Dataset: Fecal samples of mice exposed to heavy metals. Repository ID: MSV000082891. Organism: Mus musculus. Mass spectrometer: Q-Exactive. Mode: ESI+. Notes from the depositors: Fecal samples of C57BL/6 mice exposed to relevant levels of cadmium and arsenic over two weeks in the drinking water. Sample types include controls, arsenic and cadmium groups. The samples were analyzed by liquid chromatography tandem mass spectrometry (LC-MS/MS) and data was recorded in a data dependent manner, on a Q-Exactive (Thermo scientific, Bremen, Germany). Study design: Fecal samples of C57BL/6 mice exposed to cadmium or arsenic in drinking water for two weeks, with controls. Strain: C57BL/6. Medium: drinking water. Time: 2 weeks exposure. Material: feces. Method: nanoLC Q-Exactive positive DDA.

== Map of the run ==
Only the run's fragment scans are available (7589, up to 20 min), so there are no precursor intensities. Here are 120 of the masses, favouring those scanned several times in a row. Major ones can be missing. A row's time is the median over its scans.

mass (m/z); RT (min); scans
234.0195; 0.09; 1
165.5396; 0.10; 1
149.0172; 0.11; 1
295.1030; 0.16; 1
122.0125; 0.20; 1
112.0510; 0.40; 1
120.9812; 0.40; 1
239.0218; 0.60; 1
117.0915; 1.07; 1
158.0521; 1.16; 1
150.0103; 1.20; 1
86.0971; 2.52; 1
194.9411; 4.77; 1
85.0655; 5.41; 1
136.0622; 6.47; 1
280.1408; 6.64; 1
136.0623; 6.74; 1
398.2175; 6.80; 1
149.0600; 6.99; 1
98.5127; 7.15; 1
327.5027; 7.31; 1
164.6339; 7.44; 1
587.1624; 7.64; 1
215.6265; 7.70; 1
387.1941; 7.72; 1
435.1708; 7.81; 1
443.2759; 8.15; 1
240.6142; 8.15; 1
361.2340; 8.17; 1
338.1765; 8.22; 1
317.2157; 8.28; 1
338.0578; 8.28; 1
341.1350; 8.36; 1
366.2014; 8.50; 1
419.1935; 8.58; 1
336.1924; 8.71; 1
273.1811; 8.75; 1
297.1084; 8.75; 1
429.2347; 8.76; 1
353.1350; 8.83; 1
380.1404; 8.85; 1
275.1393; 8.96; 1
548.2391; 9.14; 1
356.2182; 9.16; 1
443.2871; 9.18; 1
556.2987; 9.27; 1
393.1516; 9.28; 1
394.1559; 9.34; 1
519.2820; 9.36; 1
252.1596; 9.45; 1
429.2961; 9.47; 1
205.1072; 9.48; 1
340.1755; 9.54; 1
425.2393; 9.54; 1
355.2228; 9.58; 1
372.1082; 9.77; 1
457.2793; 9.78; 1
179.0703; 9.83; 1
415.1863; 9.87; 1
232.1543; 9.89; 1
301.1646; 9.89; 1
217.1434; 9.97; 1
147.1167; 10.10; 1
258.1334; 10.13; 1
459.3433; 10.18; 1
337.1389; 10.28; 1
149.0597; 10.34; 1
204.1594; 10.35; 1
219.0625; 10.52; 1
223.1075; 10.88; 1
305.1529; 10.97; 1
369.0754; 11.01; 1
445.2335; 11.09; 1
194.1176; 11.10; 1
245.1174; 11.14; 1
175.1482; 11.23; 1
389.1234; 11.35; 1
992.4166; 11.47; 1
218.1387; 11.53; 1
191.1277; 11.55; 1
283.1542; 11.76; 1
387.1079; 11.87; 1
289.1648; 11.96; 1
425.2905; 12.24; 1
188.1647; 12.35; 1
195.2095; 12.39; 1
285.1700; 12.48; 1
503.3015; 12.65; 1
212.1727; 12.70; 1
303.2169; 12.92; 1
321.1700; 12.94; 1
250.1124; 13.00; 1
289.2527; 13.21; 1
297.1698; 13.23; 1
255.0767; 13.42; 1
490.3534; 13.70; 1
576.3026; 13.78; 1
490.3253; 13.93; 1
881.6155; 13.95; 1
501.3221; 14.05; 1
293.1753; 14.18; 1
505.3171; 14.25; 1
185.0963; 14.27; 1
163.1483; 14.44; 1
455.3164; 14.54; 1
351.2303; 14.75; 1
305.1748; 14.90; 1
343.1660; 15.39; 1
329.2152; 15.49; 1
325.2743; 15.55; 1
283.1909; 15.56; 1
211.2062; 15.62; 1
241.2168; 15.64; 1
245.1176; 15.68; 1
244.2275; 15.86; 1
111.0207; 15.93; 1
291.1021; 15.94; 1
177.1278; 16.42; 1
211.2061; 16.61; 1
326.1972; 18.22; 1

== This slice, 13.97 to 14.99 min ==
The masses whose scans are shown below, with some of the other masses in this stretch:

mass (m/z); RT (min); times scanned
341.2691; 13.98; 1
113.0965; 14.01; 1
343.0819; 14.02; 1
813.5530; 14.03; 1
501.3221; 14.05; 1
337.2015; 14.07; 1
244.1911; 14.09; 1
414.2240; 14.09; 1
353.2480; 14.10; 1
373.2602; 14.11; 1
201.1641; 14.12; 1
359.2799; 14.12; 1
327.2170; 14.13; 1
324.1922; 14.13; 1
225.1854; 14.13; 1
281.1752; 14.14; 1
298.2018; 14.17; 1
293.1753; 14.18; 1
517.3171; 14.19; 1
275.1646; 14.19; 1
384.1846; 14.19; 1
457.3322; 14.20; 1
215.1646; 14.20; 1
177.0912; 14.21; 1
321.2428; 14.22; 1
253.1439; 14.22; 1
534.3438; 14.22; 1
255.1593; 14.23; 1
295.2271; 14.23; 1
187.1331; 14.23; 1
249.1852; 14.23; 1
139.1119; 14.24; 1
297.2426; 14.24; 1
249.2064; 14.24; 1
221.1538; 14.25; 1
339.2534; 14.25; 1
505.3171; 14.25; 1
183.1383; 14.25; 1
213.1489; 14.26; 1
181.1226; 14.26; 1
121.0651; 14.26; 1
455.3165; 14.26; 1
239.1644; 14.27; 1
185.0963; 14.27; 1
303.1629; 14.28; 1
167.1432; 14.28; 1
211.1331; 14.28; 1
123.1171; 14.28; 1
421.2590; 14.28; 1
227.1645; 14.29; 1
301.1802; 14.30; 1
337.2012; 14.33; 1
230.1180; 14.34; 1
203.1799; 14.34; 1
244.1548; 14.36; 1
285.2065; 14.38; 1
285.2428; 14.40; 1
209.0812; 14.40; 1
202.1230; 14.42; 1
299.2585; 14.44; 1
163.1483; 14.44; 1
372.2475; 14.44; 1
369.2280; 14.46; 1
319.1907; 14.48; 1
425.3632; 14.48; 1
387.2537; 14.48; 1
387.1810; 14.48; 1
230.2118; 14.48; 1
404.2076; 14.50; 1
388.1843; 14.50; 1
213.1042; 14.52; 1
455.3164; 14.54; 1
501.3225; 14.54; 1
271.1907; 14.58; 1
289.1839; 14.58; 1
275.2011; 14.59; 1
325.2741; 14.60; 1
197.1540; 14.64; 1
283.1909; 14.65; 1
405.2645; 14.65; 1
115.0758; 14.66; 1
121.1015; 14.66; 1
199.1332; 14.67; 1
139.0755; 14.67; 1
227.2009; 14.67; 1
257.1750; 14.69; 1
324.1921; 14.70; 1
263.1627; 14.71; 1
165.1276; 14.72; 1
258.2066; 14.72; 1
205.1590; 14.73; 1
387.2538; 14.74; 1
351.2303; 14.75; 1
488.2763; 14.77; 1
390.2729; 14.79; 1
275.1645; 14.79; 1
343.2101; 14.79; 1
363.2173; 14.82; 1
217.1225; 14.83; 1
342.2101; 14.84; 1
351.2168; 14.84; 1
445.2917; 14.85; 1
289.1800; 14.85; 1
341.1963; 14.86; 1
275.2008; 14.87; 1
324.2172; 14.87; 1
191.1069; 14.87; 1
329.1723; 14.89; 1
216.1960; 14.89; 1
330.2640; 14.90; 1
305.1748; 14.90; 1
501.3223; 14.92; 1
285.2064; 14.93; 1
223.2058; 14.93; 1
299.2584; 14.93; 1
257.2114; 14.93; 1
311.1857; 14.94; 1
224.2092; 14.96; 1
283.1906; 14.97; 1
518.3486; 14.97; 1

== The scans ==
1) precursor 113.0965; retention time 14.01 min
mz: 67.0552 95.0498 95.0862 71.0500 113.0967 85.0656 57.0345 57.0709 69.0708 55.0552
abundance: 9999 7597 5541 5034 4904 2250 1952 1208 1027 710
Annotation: C7H13O+; most likely C7H12O as [M+H]+. No structure assigned.
Possible structures for C7H12O [M+H]+ (probability):
0.08 4-Heptenal, CCC=CCCC=O
0.04 1-Hepten-3-one, C=CC(=O)CCCC
0.04 3-ethylpenta-1,4-dien-3-ol, C=CC(O)(C=C)CC
0.03 1,6-Heptadien-4-ol, C=CCC(O)CC=C
0.81 none of these
Peaks:
55.0552 C4H7+ loss of C3H6O
57.0345 C3H5O+ loss of C4H8
57.0709 C4H9+ loss of C3H4O
67.0552 C5H7+ loss of C2H6O
69.0708 C5H9+ loss of C2H4O
71.0500 C4H7O+ loss of C3H6
85.0656 C5H9O+ loss of C2H4
95.0862 C7H11+ loss of H2O
113.0967 precursor

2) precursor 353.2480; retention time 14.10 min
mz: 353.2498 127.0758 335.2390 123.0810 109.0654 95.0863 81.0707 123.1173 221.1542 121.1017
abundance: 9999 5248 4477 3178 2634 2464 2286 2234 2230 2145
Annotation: The ion is C24H33O2+. May be an in-source fragment.
Peaks:
81.0707 C6H9+
95.0863 C7H11+
109.0654 C7H9O+
121.1017 C9H13+
123.0810 C8H11O+
123.1173 C9H15+
127.0758 C7H11O2+
221.1542 C14H21O2+
335.2390 C24H31O+ loss of H2O
353.2498 precursor

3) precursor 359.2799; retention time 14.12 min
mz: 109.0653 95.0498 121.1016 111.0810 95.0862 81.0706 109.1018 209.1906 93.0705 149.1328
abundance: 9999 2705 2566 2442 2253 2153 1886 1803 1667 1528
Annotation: C20H39O5+; most likely C20H38O5 as [M+H]+. No structure assigned.
Peaks:
81.0706 C6H9+
93.0705 C7H9+
95.0498 C6H7O+
95.0862 C7H11+
109.0653 C7H9O+
109.1018 C8H13+
111.0810 C7H11O+
121.1016 C9H13+
149.1328 C11H17+
209.1906 C14H25O+

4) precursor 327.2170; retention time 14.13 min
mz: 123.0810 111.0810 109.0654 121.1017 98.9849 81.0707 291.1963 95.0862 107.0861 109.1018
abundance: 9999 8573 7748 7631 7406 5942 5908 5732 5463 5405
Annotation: C18H31O5+; most likely C18H30O5 as [M+H]+. No structure assigned.
Peaks:
81.0707 C6H9+
95.0862 C7H11+
107.0861 C8H11+
109.0654 C7H9O+
109.1018 C8H13+
111.0810 C7H11O+
121.1017 C9H13+
123.0810 C8H11O+
291.1963 C18H27O3+ loss of 2 H2O

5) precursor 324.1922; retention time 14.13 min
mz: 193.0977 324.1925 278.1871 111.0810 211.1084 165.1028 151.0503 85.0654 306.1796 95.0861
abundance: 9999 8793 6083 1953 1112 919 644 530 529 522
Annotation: C16H26N3O4+; most likely C16H25N3O4 as [M+H]+. No structure assigned. Class: Carboxylic acids and derivatives.
Peaks:
85.0654 C5H9O+
95.0861 C7H11+
111.0810 C7H11O+
151.0503 C7H7N2O2+
165.1028 C9H13N2O+
193.0977 C10H13N2O2+
211.1084 C10H15N2O3+
278.1871 C15H24N3O2+ loss of CH2O2
324.1925 precursor

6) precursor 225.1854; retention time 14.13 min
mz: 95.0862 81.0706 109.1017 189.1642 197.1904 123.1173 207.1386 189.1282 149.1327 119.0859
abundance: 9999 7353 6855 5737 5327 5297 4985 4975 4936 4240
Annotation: The ion is C14H25O2+.
Peaks:
81.0706 C6H9+
95.0862 C7H11+
109.1017 C8H13+
119.0859 C9H11+
123.1173 C9H15+
149.1327 C11H17+ loss of C3H8O2
189.1642 C14H21+ loss of 2 H2O
197.1904 C13H25O+ loss of CO

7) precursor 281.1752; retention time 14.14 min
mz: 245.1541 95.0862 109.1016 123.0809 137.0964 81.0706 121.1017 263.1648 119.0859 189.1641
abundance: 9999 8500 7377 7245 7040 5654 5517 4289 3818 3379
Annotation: The ion is C16H25O4+.
Peaks:
81.0706 C6H9+
95.0862 C7H11+
109.1016 C8H13+
119.0859 C9H11+
121.1017 C9H13+
123.0809 C8H11O+
137.0964 C9H13O+
189.1641 C14H21+ loss of C2H4O4
245.1541 C16H21O2+ loss of 2 H2O
263.1648 C16H23O3+ loss of H2O

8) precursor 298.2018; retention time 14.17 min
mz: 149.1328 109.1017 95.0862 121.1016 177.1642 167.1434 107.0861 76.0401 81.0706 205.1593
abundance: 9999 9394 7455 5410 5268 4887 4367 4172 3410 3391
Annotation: The ion is C16H28NO4+. Class: Carboxylic acids and derivatives.
Peaks:
76.0401 C2H6NO2+
81.0706 C6H9+
95.0862 C7H11+
107.0861 C8H11+
109.1017 C8H13+
121.1016 C9H13+
149.1328 C11H17+
167.1434 C11H19O+
177.1642 C13H21+
205.1593 C14H21O+ loss of C2H7NO3

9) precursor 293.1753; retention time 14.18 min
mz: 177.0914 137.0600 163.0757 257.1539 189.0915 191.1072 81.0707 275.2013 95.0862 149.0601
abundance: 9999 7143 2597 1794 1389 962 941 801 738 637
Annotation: C17H25O4+; most likely C17H24O4 as [M+H]+. No structure assigned.
Possible structures for C17H24O4 [M+H]+ (probability):
0.22 Cc1cc(O)cc2c1OC(C)(CCCC(C)C(=O)O)CC2
0.09 Cc1cc(O)cc2c1OC(C)(CCC=C(CO)CO)CC2
0.69 none of these
Peaks:
81.0707 C6H9+
95.0862 C7H11+
137.0600 C8H9O2+
149.0601 C9H9O2+
163.0757 C10H11O2+
177.0914 C11H13O2+
189.0915 C12H13O2+
191.1072 C12H15O2+
257.1539 C17H21O2+ loss of 2 H2O

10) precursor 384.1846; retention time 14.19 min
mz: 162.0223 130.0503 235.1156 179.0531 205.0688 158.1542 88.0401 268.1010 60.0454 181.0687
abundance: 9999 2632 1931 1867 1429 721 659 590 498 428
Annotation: C19H30NO5S+; most likely C19H29NO5S as [M+H]+. No structure assigned. Class: Carboxylic acids and derivatives.
Peaks:
60.0454 C2H6NO+
88.0401 C3H6NO2+
130.0503 C5H8NO3+
158.1542 C9H20NO+
162.0223 C5H8NO3S+
179.0531 C10H11OS+
181.0687 C10H13OS+
205.0688 C12H13OS+
235.1156 C14H19OS+
268.1010 C13H18NO3S+

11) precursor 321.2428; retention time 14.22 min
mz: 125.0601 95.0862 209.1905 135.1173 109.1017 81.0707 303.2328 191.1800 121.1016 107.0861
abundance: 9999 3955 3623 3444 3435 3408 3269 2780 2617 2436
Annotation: The ion is C20H33O3+.
Peaks:
81.0707 C6H9+
95.0862 C7H11+
107.0861 C8H11+
109.1017 C8H13+
121.1016 C9H13+
125.0601 C7H9O2+
135.1173 C10H15+
191.1800 C14H23+
209.1905 C14H25O+
303.2328 C20H31O2+ loss of H2O

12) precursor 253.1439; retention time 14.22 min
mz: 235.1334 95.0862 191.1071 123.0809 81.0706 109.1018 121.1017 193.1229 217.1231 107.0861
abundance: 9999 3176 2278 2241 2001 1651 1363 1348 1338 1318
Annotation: The ion is C14H21O4+.
Possible structures for C14H20O4 [M+H]+ (probability):
0.07 Cc1c(CCC=O)oc(CCCCC(=O)O)c1C (in silico)
0.93 none of these
Peaks:
81.0706 C6H9+
95.0862 C7H11+
107.0861 C8H11+
109.1018 C8H13+
121.1017 C9H13+
123.0809 C8H11O+
191.1071 C12H15O2+ loss of C2H6O2
193.1229 C12H17O2+ loss of C2H4O2
217.1231 C14H17O2+ loss of 2 H2O
235.1334 C14H19O3+ loss of H2O

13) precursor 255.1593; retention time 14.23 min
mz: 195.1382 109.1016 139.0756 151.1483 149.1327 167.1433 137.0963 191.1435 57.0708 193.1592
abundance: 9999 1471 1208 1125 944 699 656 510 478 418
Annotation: The ion is C14H23O4+.
Peaks:
57.0708 C4H9+
109.1016 C8H13+
137.0963 C9H13O+
139.0756 C8H11O2+
149.1327 C11H17+
151.1483 C11H19+
167.1433 C11H19O+ loss of C3H4O3
191.1435 C13H19O+ loss of CH2O2 + H2O
193.1592 C13H21O+ loss of CH2O3
195.1382 C12H19O2+ loss of C2H4O2

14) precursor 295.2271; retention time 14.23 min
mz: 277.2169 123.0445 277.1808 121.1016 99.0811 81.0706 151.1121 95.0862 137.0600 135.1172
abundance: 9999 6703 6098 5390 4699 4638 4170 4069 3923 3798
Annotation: The ion is C18H31O3+.
Peaks:
81.0706 C6H9+
95.0862 C7H11+
99.0811 C6H11O+
121.1016 C9H13+
123.0445 C7H7O2+
135.1172 C10H15+
137.0600 C8H9O2+
151.1121 C10H15O+
277.2169 C18H29O2+ loss of H2O

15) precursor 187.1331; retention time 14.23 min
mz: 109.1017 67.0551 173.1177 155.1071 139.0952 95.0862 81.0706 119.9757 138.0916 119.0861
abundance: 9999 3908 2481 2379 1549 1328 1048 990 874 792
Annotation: The ion is C10H19O3+.
Peaks:
67.0551 C5H7+
81.0706 C6H9+
95.0862 C7H11+ loss of C3H8O3
109.1017 C8H13+ loss of C2H6O3
119.0861 C9H11+
155.1071 C9H15O2+ loss of CH4O
173.1177 C9H17O3+ loss of CH2

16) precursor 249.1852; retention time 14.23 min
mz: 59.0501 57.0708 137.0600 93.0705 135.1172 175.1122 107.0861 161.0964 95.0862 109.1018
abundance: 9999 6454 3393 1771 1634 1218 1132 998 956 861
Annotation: The ion is C16H25O2+.
Peaks:
57.0708 C4H9+
59.0501 C3H7O+
93.0705 C7H9+
95.0862 C7H11+
107.0861 C8H11+
109.1018 C8H13+
135.1172 C10H15+
137.0600 C8H9O2+
161.0964 C11H13O+ loss of C5H12O
175.1122 C12H15O+ loss of C4H10O

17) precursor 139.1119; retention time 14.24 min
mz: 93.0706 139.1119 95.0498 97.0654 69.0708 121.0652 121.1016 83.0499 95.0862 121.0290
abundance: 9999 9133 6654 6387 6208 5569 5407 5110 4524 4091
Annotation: The ion is C9H15O+.
Peaks:
69.0708 C5H9+ loss of C4H6O
83.0499 C5H7O+ loss of C4H8
93.0706 C7H9+ loss of C2H6O
95.0498 C6H7O+ loss of C3H8
95.0862 C7H11+ loss of C2H4O
97.0654 C6H9O+ loss of C3H6
121.1016 C9H13+ loss of H2O
139.1119 precursor

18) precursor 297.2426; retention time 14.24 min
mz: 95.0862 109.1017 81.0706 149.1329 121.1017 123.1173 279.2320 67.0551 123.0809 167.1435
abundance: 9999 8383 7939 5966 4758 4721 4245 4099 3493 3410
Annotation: The ion is C18H33O3+.
Peaks:
67.0551 C5H7+
81.0706 C6H9+
95.0862 C7H11+
109.1017 C8H13+
121.1017 C9H13+
123.0809 C8H11O+
123.1173 C9H15+
149.1329 C11H17+
167.1435 C11H19O+
279.2320 C18H31O2+ loss of H2O

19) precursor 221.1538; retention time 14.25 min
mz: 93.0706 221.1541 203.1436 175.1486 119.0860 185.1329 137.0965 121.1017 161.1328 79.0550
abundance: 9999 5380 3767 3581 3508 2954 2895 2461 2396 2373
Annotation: The ion is C14H21O2+.
Peaks:
79.0550 C6H7+
93.0706 C7H9+
119.0860 C9H11+
121.1017 C9H13+
137.0965 C9H13O+ loss of C5H8O
161.1328 C12H17+ loss of C2H4O2
175.1486 C13H19+ loss of CH2O2
185.1329 C14H17+ loss of 2 H2O
203.1436 C14H19O+ loss of H2O
221.1541 precursor

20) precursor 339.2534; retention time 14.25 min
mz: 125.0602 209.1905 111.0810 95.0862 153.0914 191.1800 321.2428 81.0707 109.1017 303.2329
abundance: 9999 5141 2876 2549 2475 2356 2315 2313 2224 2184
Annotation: The ion is C20H35O4+.
Peaks:
81.0707 C6H9+
95.0862 C7H11+
109.1017 C8H13+
111.0810 C7H11O+
125.0602 C7H9O2+
153.0914 C9H13O2+
191.1800 C14H23+
209.1905 C14H25O+
303.2329 C20H31O2+ loss of 2 H2O
321.2428 C20H33O3+ loss of H2O

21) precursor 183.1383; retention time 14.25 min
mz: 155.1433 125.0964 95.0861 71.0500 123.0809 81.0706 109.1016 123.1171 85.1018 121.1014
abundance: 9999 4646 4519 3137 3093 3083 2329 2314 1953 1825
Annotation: The ion is C11H19O2+.
Peaks:
71.0500 C4H7O+
81.0706 C6H9+
85.1018 C6H13+ loss of C5H6O2
95.0861 C7H11+ loss of C4H8O2
109.1016 C8H13+ loss of C3H6O2
121.1014 C9H13+ loss of C2H6O2
123.0809 C8H11O+ loss of C3H8O
123.1171 C9H15+ loss of C2H4O2
125.0964 C8H13O+ loss of C3H6O
155.1433 C10H19O+ loss of CO

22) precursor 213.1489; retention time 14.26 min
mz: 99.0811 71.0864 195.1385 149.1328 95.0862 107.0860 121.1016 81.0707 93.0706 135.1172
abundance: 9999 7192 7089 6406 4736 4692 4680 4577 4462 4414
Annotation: The ion is C12H21O3+.
Peaks:
71.0864 C5H11+
81.0707 C6H9+
93.0706 C7H9+
95.0862 C7H11+
99.0811 C6H11O+
107.0860 C8H11+
121.1016 C9H13+ loss of C3H8O3
135.1172 C10H15+ loss of C2H6O3
149.1328 C11H17+ loss of CH2O2 + H2O
195.1385 C12H19O2+ loss of H2O

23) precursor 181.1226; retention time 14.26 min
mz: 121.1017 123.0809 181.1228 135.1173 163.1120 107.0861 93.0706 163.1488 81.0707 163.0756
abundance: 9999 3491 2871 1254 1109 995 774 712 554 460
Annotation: The ion is C11H17O2+.
Peaks:
81.0707 C6H9+
93.0706 C7H9+ loss of C4H8O2
107.0861 C8H11+ loss of C3H6O2
121.1017 C9H13+ loss of C2H4O2
123.0809 C8H11O+ loss of C3H6O
135.1173 C10H15+ loss of CH2O2
163.1120 C11H15O+ loss of H2O
181.1228 precursor

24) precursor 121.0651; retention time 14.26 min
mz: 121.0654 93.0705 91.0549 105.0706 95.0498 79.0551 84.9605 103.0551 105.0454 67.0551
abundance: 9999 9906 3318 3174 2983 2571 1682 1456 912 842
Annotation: The ion is C8H9O+. Class: Benzene and substituted derivatives.
Peaks:
67.0551 C5H7+ loss of C3H2O
79.0551 C6H7+ loss of C2H2O
91.0549 C7H7+ loss of CH2O
93.0705 C7H9+ loss of CO
95.0498 C6H7O+ loss of C2H2
103.0551 C8H7+ loss of H2O
121.0654 precursor

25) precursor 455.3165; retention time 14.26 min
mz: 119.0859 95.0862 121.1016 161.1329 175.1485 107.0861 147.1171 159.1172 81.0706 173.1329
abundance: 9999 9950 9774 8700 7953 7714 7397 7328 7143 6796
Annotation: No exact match. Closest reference: enoxolone, CC1(C(=O)O)CCC2(C)CCC3(C)C(=CC(=O)C4C5(C)CCC(O)C(C)(C)C5CCC43C)C2C1 ([M+H-H2O]+ 453.3363), shifted by +1.9793 (+O -CH2). Ion formula C29H43O4+. Treat the relationship as a lead only.
Peaks:
81.0706 C6H9+
95.0862 C7H11+
107.0861 C8H11+
119.0859 C9H11+
121.1016 C9H13+
147.1171 C11H15+
159.1172 C12H15+
161.1329 C12H17+
173.1329 C13H17+
175.1485 C13H19+

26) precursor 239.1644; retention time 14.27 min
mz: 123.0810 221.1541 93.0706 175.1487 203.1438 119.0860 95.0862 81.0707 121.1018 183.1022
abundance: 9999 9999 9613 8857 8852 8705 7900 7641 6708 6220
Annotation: The ion is C14H23O3+.
Peaks:
81.0707 C6H9+
93.0706 C7H9+
95.0862 C7H11+
119.0860 C9H11+
121.1018 C9H13+
123.0810 C8H11O+
175.1487 C13H19+ loss of CH2O2 + H2O
183.1022 C10H15O3+ loss of C4H8
203.1438 C14H19O+ loss of 2 H2O
221.1541 C14H21O2+ loss of H2O

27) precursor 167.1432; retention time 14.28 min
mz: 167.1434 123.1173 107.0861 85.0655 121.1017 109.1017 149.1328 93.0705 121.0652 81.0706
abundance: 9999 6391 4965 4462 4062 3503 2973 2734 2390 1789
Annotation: The ion is C11H19O+.
Peaks:
81.0706 C6H9+ loss of C5H10O
85.0655 C5H9O+ loss of C6H10
93.0705 C7H9+ loss of C4H10O
107.0861 C8H11+ loss of C3H8O
109.1017 C8H13+ loss of C3H6O
121.1017 C9H13+ loss of C2H6O
123.1173 C9H15+ loss of C2H4O
149.1328 C11H17+ loss of H2O
167.1434 precursor

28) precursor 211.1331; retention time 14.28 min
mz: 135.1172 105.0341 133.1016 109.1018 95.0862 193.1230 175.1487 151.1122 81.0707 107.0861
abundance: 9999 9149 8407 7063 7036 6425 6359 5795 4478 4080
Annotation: The ion is C12H19O3+.
Peaks:
81.0707 C6H9+
95.0862 C7H11+
105.0341 C7H5O+
107.0861 C8H11+
109.1018 C8H13+
133.1016 C10H13+ loss of C2H6O3
135.1172 C10H15+ loss of C2H4O3
151.1122 C10H15O+ loss of C2H4O2
193.1230 C12H17O2+ loss of H2O

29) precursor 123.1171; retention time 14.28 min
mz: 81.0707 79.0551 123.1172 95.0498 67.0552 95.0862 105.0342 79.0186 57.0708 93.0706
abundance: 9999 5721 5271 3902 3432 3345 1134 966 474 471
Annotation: The ion is C9H15+.
Peaks:
57.0708 C4H9+ loss of C5H6
67.0552 C5H7+ loss of C4H8
79.0551 C6H7+ loss of C3H8
81.0707 C6H9+ loss of C3H6
93.0706 C7H9+ loss of C2H6
95.0862 C7H11+ loss of C2H4
123.1172 precursor

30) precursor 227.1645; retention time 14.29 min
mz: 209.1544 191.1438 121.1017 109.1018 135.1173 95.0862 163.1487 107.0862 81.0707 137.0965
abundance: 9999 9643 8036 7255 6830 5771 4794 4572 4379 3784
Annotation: The ion is C13H23O3+.
Peaks:
81.0707 C6H9+
95.0862 C7H11+
107.0862 C8H11+
109.1018 C8H13+
121.1017 C9H13+
135.1173 C10H15+ loss of C3H8O3
137.0965 C9H13O+ loss of C4H10O2
163.1487 C12H19+ loss of CH2O2 + H2O
191.1438 C13H19O+ loss of 2 H2O
209.1544 C13H21O2+ loss of H2O

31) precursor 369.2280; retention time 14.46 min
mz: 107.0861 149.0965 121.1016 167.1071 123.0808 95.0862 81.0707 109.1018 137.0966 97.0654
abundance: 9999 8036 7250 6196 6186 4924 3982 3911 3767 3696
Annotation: The ion is C20H33O6+.
Peaks:
81.0707 C6H9+
95.0862 C7H11+
97.0654 C6H9O+
107.0861 C8H11+
109.1018 C8H13+
121.1016 C9H13+
123.0808 C8H11O+
137.0966 C9H13O+
149.0965 C10H13O+
167.1071 C10H15O2+

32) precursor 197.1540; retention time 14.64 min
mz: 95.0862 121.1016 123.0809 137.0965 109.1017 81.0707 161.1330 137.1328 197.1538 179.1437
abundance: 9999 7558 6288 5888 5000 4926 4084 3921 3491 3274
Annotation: The ion is C12H21O2+.
Peaks:
81.0707 C6H9+
95.0862 C7H11+
109.1017 C8H13+ loss of C4H8O2
121.1016 C9H13+ loss of C3H8O2
123.0809 C8H11O+ loss of C4H10O
137.0965 C9H13O+ loss of C3H8O
137.1328 C10H17+ loss of C2H4O2
161.1330 C12H17+ loss of 2 H2O
179.1437 C12H19O+ loss of H2O
197.1538 precursor

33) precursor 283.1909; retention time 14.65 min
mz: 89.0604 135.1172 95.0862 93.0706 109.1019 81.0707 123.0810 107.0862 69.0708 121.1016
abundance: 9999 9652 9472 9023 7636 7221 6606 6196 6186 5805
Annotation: C16H27O4+; most likely C16H26O4 as [M+H]+. No structure assigned.
Peaks:
69.0708 C5H9+
81.0707 C6H9+
93.0706 C7H9+
95.0862 C7H11+
107.0862 C8H11+
109.1019 C8H13+
121.1016 C9H13+
123.0810 C8H11O+
135.1172 C10H15+

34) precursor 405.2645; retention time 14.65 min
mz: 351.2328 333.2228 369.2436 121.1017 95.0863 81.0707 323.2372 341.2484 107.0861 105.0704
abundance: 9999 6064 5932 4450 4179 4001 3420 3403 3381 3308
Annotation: C24H37O5+; most likely C24H36O5 as [M+H]+. No structure assigned. Class: Steroids and steroid derivatives.
Possible structures for C24H36O5 [M+H]+ (probability):
0.12 6,7-diketolithocholic acid, CC(CCC(=O)O)C1CCC2C3C(=O)C(=O)C4CC(O)CCC4(C)C3CCC12C
0.06 2beta,3beta-Dihydroxy-6-oxo-5alpha-chol-7-en-24-oic acid, CC(CCC(=O)O)C1CCC2C3=CC(=O)C4CC(O)C(O)CC4(C)C3CCC21C
0.04 3alpha-Hydroxy-1,7-dioxo-5beta-cholan-24-oic Acid, CC(CCC(=O)O)C1CCC2C3C(=O)CC4CC(O)CC(=O)C4(C)C3CCC12C
0.78 none of these
Peaks:
81.0707 C6H9+
95.0863 C7H11+
105.0704 C8H9+
107.0861 C8H11+
121.1017 C9H13+
323.2372 C23H31O+
333.2228 C24H29O+
341.2484 C23H33O2+ loss of CH2O2 + H2O
351.2328 C24H31O2+ loss of 3 H2O
369.2436 C24H33O3+ loss of 2 H2O

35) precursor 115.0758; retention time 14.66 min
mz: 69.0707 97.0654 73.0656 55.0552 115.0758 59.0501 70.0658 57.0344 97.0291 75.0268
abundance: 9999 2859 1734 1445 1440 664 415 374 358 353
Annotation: The ion is C6H11O2+. Class: Lactones.
Peaks:
55.0552 C4H7+ loss of C2H4O2
59.0501 C3H7O+ loss of C3H4O
69.0707 C5H9+ loss of CH2O2
73.0656 C4H9O+ loss of C2H2O
97.0654 C6H9O+ loss of H2O
115.0758 precursor

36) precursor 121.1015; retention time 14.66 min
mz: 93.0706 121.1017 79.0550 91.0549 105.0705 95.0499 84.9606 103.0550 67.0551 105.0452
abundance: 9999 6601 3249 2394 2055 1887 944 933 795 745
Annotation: The ion is C9H13+.
Possible structures for C9H14O [M+H-H2O]+ (probability):
0.13 2-methylocta-3,5,7-trien-2-ol, C=CC=CC=CC(C)(C)O
0.09 nona-3,5,7-trien-2-ol, CC=CC=CC=CC(C)O
0.04 2,6-dimethylhept-5-en-3-yn-2-ol, CC(C)=CC#CC(C)(C)O
0.74 none of these
Peaks:
67.0551 C5H7+ loss of C4H6
79.0550 C6H7+ loss of C3H6
91.0549 C7H7+ loss of C2H6
93.0706 C7H9+ loss of C2H4
105.0705 C8H9+ loss of CH4
121.1017 precursor

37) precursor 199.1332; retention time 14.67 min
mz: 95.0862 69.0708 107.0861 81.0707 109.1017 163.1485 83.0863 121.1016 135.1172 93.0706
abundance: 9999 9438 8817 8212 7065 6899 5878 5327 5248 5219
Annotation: The ion is C11H19O3+.
Peaks:
69.0708 C5H9+
81.0707 C6H9+
83.0863 C6H11+
93.0706 C7H9+
95.0862 C7H11+
107.0861 C8H11+ loss of C3H8O3
109.1017 C8H13+ loss of C3H6O3
121.1016 C9H13+ loss of C2H6O3
135.1172 C10H15+ loss of CH2O2 + H2O

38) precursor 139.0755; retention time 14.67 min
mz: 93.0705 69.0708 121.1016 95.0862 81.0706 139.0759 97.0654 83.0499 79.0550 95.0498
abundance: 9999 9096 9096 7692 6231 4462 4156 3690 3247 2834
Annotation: C8H11O2+; most likely C8H10O2 as [M+H]+. No structure assigned.
Peaks:
69.0708 C5H9+ loss of C3H2O2
79.0550 C6H7+ loss of C2H4O2
81.0706 C6H9+ loss of C2H2O2
83.0499 C5H7O+ loss of C3H4O
93.0705 C7H9+ loss of CH2O2
95.0498 C6H7O+ loss of C2H4O
95.0862 C7H11+ loss of CO2
97.0654 C6H9O+ loss of C2H2O
139.0759 precursor

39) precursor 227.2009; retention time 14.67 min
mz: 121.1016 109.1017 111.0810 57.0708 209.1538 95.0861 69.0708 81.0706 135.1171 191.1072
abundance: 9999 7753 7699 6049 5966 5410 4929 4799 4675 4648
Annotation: C14H27O2+; most likely C14H26O2 as [M+H]+. No structure assigned. Class: Fatty Acyls.
Peaks:
57.0708 C4H9+
69.0708 C5H9+
81.0706 C6H9+
95.0861 C7H11+
109.1017 C8H13+
111.0810 C7H11O+
121.1016 C9H13+

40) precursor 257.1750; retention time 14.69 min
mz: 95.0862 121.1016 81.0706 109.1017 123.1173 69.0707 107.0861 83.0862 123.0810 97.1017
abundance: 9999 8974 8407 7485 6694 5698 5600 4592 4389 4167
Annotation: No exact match. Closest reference: Nephrosteranic acid, CCCCCCCCCCCC1OC(=O)C(C)C1C(=O)O ([M+H]+ 299.2217), shifted by -42.0470 (-C3H6). Ion C14H25O4+, neutral C14H24O4. The scaffold is a hypothesis.
Peaks:
69.0707 C5H9+
81.0706 C6H9+
83.0862 C6H11+
95.0862 C7H11+
97.1017 C7H13+
107.0861 C8H11+
109.1017 C8H13+
121.1016 C9H13+
123.0810 C8H11O+
123.1173 C9H15+

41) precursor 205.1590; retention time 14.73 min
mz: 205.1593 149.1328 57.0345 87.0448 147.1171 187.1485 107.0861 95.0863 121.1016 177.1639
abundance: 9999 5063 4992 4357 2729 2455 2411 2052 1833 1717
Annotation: The ion is C14H21O+.
Peaks:
57.0345 C3H5O+
95.0863 C7H11+
107.0861 C8H11+ loss of C6H10O
121.1016 C9H13+ loss of C5H8O
147.1171 C11H15+ loss of C3H6O
149.1328 C11H17+ loss of C3H4O
177.1639 C13H21+ loss of CO
187.1485 C14H19+ loss of H2O
205.1593 precursor

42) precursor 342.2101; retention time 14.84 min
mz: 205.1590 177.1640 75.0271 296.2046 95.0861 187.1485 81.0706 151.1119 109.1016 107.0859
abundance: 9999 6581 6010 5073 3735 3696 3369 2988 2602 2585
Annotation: C18H32NO3S+; most likely C18H31NO3S as [M+H]+. No structure assigned.
Peaks:
75.0271 C3H7S+
81.0706 C6H9+
95.0861 C7H11+
107.0859 C8H11+
109.1016 C8H13+
151.1119 C10H15O+
177.1640 C13H21+
187.1485 C14H19+
205.1590 C14H21O+
296.2046 C17H30NOS+ loss of CH2O2

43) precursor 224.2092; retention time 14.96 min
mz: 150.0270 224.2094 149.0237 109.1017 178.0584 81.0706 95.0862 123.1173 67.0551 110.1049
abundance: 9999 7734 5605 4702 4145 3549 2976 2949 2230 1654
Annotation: The ion is C15H27O+. What was isolated is the M+1 isotope of that ion.

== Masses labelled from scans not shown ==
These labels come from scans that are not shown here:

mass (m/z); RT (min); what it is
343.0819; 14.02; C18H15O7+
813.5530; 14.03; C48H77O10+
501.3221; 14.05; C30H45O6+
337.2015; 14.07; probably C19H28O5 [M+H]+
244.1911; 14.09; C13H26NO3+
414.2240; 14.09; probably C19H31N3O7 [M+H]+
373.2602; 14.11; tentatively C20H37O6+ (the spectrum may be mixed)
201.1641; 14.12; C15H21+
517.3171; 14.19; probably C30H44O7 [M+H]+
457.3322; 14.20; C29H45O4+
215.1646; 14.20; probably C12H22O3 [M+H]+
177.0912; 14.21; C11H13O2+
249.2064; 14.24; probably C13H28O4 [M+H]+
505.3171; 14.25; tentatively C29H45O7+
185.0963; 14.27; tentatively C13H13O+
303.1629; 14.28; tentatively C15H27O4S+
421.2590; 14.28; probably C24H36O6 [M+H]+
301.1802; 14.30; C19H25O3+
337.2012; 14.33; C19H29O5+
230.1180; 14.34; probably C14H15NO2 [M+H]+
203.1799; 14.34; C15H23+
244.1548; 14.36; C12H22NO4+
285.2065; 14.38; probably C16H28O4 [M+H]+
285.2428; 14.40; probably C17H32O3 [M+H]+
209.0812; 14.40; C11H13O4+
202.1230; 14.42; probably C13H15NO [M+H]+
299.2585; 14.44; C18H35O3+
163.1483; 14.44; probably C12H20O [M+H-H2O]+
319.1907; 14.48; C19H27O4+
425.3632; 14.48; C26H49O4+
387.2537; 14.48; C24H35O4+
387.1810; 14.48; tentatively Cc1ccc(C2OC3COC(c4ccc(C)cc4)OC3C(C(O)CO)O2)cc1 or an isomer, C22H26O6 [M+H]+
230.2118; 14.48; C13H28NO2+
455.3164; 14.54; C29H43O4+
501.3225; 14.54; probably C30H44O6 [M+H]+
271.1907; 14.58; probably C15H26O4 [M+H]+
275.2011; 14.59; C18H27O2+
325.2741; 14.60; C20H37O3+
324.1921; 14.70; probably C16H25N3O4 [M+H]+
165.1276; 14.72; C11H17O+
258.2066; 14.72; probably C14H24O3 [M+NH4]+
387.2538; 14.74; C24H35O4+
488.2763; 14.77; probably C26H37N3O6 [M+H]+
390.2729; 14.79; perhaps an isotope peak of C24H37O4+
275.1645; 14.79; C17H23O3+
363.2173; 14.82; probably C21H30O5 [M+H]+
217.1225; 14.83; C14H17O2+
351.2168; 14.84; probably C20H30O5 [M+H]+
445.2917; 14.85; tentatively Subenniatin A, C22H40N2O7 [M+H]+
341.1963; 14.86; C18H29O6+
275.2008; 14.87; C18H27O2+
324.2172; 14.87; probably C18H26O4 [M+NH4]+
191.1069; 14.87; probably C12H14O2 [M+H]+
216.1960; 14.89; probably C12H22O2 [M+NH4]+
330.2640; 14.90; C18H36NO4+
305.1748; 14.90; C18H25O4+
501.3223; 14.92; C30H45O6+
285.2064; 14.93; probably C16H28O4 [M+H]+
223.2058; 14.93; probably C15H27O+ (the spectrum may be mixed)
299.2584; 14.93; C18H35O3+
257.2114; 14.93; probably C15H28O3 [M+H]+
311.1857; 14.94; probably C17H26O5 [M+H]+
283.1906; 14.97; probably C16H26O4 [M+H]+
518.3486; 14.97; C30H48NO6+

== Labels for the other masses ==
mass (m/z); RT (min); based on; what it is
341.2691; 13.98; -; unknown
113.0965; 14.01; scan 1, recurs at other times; probably C7H12O [M+H]+ (perhaps background, or a peak's tail)
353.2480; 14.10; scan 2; C24H33O2+
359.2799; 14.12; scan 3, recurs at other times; probably C20H38O5 [M+H]+ (perhaps background, or a peak's tail)
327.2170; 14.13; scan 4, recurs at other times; probably C18H30O5 [M+H]+ (perhaps background, or a peak's tail)
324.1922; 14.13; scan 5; probably C16H25N3O4 [M+H]+
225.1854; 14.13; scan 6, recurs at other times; C14H25O2+ (perhaps background, or a peak's tail)
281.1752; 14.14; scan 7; C16H25O4+
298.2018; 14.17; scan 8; C16H28NO4+
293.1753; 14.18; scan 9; probably C17H24O4 [M+H]+
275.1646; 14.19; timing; probably [M+H-H2O]+ of the molecule that gives 293.1753 (C17H24O4)
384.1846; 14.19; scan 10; probably C19H29NO5S [M+H]+
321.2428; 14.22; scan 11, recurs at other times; C20H33O3+ (perhaps background, or a peak's tail)
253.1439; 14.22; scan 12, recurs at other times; C14H21O4+ (perhaps background, or a peak's tail)
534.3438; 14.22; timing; probably [M+NH4]+ of the molecule that gives 517.3171 (C30H44O7)
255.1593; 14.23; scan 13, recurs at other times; C14H23O4+ (perhaps background, or a peak's tail)
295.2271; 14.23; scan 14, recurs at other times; C18H31O3+ (perhaps background, or a peak's tail)
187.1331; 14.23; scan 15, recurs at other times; C10H19O3+ (perhaps background, or a peak's tail)
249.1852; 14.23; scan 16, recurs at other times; C16H25O2+ (perhaps background, or a peak's tail)
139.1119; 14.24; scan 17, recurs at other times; C9H15O+ (perhaps background, or a peak's tail)
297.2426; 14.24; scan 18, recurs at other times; C18H33O3+ (perhaps background, or a peak's tail)
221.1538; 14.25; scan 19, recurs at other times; C14H21O2+ (perhaps background, or a peak's tail)
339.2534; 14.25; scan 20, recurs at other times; C20H35O4+ (perhaps background, or a peak's tail)
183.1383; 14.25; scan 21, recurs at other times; C11H19O2+ (perhaps background, or a peak's tail)
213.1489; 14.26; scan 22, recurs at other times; C12H21O3+ (perhaps background, or a peak's tail)
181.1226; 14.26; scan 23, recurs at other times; C11H17O2+ (perhaps background, or a peak's tail)
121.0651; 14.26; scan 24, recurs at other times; C8H9O+ (perhaps background, or a peak's tail)
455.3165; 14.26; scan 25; C29H43O4+
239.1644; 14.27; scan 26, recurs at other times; C14H23O3+ (perhaps background, or a peak's tail)
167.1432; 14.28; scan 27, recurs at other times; C11H19O+ (perhaps background, or a peak's tail)
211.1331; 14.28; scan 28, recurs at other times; C12H19O3+ (perhaps background, or a peak's tail)
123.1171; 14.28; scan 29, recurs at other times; C9H15+ (perhaps background, or a peak's tail)
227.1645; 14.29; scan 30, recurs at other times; C13H23O3+ (perhaps background, or a peak's tail)
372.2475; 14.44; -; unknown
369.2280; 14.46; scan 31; C20H33O6+
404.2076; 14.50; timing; probably [M+NH4]+ of the molecule that gives 387.1810 (C22H26O6)
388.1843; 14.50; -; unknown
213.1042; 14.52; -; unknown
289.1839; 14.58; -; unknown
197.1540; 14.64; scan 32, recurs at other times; C12H21O2+ (perhaps background, or a peak's tail)
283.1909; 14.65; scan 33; probably C16H26O4 [M+H]+
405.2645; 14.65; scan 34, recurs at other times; probably C24H36O5 [M+H]+ (perhaps background, or a peak's tail)
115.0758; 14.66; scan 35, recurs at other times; C6H11O2+ (perhaps background, or a peak's tail)
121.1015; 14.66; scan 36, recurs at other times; C9H13+ (perhaps background, or a peak's tail)
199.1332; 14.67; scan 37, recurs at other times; C11H19O3+ (perhaps background, or a peak's tail)
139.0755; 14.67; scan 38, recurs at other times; probably C8H10O2 [M+H]+ (perhaps background, or a peak's tail)
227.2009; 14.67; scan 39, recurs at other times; probably C14H26O2 [M+H]+ (perhaps background, or a peak's tail)
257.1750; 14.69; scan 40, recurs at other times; probably C14H24O4 [M+H]+ (perhaps background, or a peak's tail)
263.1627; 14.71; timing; probably [M+Na]+ of the molecule that gives 258.2066 (C14H24O3)
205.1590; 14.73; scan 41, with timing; probably [M+H-2H2O]+ of the molecule that gives 258.2066 (C14H24O3)
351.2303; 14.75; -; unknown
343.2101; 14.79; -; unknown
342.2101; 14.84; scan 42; probably C18H31NO3S [M+H]+
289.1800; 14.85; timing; probably [M+H-H2O]+ of the molecule that gives 324.2172 (C18H26O4)
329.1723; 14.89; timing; probably [M+Na]+ of the molecule that gives 324.2172 (C18H26O4)
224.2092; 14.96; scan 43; perhaps an isotope peak of C15H27O+

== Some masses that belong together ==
- At 14.18 min, 2 masses probably come from one molecule, C17H24O4: 293.1753 [M+H]+ and 275.1646 [M+H-H2O]+.
- At 14.19 min, 2 masses probably come from one molecule, C30H44O7: 517.3171 [M+H]+ and 534.3438 [M+NH4]+.
- At 14.48 min, 2 masses probably come from one molecule, tentatively Cc1ccc(C2OC3COC(c4ccc(C)cc4)OC3C(C(O)CO)O2)cc1 or an isomer (C22H26O6): 387.1810 [M+H]+ and 404.2076 [M+NH4]+.
- At 14.72 min, 3 masses probably come from one molecule, C14H24O3: 258.2066 [M+NH4]+, 263.1627 [M+Na]+ and 205.1590 [M+H-2H2O]+.
- At 14.87 min, 3 masses probably come from one molecule, C18H26O4: 324.2172 [M+NH4]+, 329.1723 [M+Na]+ and 289.1800 [M+H-H2O]+.